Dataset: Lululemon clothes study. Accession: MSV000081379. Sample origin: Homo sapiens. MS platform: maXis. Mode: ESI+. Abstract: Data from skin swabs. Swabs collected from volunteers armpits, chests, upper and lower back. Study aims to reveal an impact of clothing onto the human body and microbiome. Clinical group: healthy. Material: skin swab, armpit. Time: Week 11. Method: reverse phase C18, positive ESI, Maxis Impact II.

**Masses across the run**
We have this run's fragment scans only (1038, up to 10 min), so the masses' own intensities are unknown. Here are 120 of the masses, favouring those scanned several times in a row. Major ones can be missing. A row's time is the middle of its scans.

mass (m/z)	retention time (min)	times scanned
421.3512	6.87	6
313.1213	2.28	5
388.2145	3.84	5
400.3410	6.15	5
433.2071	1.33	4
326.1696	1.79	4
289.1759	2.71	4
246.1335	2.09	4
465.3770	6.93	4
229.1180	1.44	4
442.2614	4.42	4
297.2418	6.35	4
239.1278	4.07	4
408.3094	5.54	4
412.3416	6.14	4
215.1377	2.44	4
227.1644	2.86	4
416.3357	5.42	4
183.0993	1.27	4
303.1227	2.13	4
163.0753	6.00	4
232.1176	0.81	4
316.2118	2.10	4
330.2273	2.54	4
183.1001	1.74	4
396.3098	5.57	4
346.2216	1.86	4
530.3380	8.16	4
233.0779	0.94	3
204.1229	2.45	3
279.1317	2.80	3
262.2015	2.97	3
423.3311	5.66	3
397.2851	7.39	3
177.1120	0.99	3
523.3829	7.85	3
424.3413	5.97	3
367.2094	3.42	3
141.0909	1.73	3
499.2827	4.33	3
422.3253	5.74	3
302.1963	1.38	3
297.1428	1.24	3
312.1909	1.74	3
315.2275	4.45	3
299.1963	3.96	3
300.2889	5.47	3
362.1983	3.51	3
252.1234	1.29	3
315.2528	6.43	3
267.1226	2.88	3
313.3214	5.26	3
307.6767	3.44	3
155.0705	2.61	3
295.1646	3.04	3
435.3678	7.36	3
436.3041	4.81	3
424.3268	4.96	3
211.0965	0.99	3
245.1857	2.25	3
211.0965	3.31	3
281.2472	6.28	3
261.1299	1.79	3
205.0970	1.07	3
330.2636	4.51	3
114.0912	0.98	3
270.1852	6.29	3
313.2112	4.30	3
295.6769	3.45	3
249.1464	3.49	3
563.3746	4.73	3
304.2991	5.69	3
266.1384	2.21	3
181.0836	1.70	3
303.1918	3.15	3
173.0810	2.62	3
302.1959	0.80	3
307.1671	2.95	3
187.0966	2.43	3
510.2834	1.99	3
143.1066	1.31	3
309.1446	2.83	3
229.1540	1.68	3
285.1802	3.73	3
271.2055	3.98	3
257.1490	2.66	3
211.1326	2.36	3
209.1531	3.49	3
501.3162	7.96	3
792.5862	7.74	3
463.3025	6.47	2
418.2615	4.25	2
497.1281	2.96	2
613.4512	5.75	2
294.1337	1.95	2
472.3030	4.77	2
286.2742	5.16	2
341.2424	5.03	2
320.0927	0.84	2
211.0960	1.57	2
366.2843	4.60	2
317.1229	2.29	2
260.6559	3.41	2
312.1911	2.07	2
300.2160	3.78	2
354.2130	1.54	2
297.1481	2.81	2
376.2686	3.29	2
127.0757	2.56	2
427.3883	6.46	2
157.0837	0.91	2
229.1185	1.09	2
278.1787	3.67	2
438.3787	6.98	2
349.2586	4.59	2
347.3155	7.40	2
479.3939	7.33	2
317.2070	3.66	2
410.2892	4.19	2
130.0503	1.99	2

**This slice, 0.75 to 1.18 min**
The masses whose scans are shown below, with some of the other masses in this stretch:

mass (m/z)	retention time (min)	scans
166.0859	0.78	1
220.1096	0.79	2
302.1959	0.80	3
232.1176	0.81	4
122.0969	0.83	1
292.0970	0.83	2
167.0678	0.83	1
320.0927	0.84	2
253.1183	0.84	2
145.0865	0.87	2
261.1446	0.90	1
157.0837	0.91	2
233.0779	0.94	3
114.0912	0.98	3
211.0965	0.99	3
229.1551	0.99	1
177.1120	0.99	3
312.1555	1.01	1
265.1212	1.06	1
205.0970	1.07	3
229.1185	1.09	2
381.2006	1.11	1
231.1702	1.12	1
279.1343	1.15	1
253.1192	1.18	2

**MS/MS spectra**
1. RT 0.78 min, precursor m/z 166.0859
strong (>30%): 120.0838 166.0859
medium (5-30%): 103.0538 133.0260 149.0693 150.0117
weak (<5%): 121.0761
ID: Ion formula C9H12NO2+; adduct and structure open.

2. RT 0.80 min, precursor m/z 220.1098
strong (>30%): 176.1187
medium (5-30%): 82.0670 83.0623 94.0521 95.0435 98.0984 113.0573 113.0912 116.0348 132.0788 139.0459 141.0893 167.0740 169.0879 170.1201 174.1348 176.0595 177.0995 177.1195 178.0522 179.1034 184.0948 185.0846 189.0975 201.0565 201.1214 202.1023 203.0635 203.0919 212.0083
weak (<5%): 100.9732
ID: Mass differences fit CO2 to 176.1187. Low-mass fragments fit 98.0984 C6H12N+, 83.0623 C4H7N2+, 82.0670 C5H8N+. Candidate ion formulas, none certain: C11H14N3O2+ 0.12. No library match.

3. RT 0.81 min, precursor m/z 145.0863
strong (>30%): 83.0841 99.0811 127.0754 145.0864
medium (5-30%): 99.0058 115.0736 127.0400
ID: Likely formula C7H12O3 ([M+H]+, ion C7H13O3+). (p = 0.90).
Chance of each structure for C7H12O3 [M+H]+: 3-pentyldioxirane-3-carbaldehyde, CCCCCC1(C=O)OO1: 20%; (3,3-dimethylcyclobutyl) hydrogen carbonate, CC1(C)CC(OC(=O)O)C1: 7%; 5-butyldioxolan-3-one, CCCCC1CC(=O)OO1: 5%; 4-(hydroxymethyl)-3,3-dimethyloxolan-2-one, CC1(C)C(=O)OCC1CO: 5%; something else: 63%
Peak formulas, by exact mass: 83.0841 C6H11+; 99.0811 C6H11O+; 115.0736 C6H11O2+; 127.0754 C7H11O2+; 145.0864 C7H13O3+ precursor

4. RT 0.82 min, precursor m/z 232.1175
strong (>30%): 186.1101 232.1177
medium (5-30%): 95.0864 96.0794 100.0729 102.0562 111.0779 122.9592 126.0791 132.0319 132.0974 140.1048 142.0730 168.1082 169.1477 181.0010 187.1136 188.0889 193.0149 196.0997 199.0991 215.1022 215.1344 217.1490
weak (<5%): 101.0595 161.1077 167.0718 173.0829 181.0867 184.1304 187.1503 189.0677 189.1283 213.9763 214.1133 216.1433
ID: Best ion formula, uncertain: C10H18NO5+.

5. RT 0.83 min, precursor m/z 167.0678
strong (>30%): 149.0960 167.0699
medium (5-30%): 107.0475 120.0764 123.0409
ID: Appears at about the same time as scan 3, and the two masses fit one molecule, C7H12O3, as [M+H]+ there and [M+Na]+ here. The ion is then C7H12NaO3+.
Chance of each structure for C7H12O3 [M+Na]+: Tetrahydrofurfuryl acetate, CC(=O)OCC1CCCO1: 35%; something else: 65%
Peak formulas, by exact mass: 107.0475 C5H8NaO+; 123.0409 C5H8NaO2+; 167.0699 C7H12NaO3+ precursor

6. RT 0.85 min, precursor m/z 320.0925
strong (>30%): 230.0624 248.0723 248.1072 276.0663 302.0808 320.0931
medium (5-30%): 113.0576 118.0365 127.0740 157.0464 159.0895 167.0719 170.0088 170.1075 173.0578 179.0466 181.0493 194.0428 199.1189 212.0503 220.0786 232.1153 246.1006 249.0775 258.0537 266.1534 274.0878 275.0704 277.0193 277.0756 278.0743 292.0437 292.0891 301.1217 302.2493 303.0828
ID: Mass differences fit H2O to 302.0808, CH3NO to 275.0704, CH2O2 to 274.0878. No confident formula. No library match.

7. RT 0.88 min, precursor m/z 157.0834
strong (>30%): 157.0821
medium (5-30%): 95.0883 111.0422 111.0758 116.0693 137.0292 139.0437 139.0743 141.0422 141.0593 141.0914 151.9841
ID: Best ion formula, uncertain: C6H14NaO3+. This scan alone may not settle the call.

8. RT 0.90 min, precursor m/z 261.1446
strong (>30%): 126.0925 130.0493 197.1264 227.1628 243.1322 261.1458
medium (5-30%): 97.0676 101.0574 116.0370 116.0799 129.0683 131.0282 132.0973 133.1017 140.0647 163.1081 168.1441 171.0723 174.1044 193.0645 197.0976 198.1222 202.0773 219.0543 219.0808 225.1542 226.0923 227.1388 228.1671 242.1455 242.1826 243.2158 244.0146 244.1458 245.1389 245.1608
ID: Ion formula C11H21N2O5+; adduct and structure open. This scan alone may not settle the call.

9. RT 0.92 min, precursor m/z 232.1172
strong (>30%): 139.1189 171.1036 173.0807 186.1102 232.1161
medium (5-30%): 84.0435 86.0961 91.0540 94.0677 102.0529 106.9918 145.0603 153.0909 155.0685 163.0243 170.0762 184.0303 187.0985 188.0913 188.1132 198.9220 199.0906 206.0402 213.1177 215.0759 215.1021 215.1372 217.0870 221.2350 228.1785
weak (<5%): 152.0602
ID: Ion formula C10H18NO5+; adduct and structure open. This scan alone may not settle the call.

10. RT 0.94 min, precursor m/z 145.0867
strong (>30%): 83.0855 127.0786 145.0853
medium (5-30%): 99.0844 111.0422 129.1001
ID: Likely formula C7H12O3 ([M+H]+, ion C7H13O3+).

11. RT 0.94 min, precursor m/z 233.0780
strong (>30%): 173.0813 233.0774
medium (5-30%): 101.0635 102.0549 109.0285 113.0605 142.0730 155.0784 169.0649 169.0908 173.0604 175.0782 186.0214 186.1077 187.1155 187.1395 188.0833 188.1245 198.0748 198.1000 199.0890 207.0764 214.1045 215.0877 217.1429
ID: Best ion formula, uncertain: C11H14NaO4+. Another ion of the same compound would help confirm this.

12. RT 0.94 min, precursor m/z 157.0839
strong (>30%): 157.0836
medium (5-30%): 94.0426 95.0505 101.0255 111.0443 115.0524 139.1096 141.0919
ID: Best ion formula, uncertain: C6H14NaO3+. This scan alone may not settle the call.

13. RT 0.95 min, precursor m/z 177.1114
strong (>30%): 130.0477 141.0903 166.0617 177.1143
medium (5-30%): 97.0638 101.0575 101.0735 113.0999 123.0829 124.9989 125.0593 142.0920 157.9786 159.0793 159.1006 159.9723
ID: Likely formula C8H16O4 ([M+H]+, ion C8H17O4+).

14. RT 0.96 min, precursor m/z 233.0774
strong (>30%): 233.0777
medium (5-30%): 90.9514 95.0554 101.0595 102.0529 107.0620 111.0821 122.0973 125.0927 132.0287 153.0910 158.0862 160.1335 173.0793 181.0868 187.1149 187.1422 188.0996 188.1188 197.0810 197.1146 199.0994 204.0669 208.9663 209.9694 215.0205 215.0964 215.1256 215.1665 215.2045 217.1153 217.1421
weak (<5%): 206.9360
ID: Best ion formula, uncertain: C11H14NaO4+. Another ion of the same compound would help confirm this.

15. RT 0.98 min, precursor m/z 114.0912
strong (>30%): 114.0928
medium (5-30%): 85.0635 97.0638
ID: Ion formula C6H12NO+; adduct and structure open. This scan alone may not settle the call. (p = 0.96).
Peak formulas, by exact mass: 85.0635 C5H9O+; 97.0638 C6H9O+; 114.0928 C6H12NO+ precursor

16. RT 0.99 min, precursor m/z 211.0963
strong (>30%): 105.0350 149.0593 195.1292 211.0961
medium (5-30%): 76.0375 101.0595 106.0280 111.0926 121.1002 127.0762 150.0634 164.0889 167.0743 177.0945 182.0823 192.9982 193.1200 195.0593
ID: [M+H]+ of C11H14O4, probably 2-(2-Hydroxyethoxy)ethyl benzoate, O=C(OCCOCCO)c1ccccc1.

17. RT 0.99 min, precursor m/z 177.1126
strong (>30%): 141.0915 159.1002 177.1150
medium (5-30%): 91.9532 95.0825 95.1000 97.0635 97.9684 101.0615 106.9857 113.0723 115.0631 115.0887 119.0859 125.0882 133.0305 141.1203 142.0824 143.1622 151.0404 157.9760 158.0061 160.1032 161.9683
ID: Mass differences fit 2 H2O to 141.0915. Low-mass fragments fit 101.0615 C5H9O2+. Candidate ion formulas, none certain: C8H17O4+ 0.30. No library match.

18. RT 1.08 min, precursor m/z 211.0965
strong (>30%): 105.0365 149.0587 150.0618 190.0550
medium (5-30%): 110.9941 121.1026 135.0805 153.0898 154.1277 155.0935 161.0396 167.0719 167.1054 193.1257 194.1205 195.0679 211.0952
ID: Best ion formula, uncertain: C11H15O4+.

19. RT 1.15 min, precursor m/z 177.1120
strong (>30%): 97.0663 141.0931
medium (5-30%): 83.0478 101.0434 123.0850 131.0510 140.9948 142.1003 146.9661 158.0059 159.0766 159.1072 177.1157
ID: Best ion formula, uncertain: C8H17O4+.

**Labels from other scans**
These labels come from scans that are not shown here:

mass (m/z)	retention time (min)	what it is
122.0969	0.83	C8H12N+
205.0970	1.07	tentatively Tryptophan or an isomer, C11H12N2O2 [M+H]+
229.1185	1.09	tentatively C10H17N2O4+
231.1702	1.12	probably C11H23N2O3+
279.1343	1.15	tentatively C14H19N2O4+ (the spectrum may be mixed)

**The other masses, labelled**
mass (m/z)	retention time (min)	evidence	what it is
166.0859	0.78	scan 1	probably C9H12NO2+
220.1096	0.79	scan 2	unknown
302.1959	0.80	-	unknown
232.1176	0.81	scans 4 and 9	tentatively C10H18NO5+
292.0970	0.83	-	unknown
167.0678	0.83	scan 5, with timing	probably [M+Na]+ of the molecule that gives 145.0865 (C7H12O3)
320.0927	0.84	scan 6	unknown
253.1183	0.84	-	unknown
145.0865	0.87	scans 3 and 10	probably C7H12O3 [M+H]+
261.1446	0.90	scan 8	probably C11H21N2O5+
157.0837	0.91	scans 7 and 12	tentatively C6H14NaO3+
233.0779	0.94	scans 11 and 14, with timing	probably [M+Na]+ of the molecule that gives 211.0965 (likely 2-(2-Hydroxyethoxy)ethyl benzoate), usually a lab contaminant
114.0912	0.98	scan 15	probably C6H12NO+
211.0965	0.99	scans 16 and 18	likely 2-(2-Hydroxyethoxy)ethyl benzoate, C11H14O4 [M+H]+, usually a lab contaminant
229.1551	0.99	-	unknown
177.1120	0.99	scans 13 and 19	probably C8H16O4 [M+H]+
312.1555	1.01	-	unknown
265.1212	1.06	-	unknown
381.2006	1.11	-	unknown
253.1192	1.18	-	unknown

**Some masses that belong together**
- At 0.87 min, 2 masses probably come from one molecule, C7H12O3: 145.0865 [M+H]+ and 167.0678 [M+Na]+.
- At 0.99 min, 2 masses probably come from one molecule, likely 2-(2-Hydroxyethoxy)ethyl benzoate (C11H14O4), usually a lab contaminant: 211.0965 [M+H]+ and 233.0779 [M+Na]+.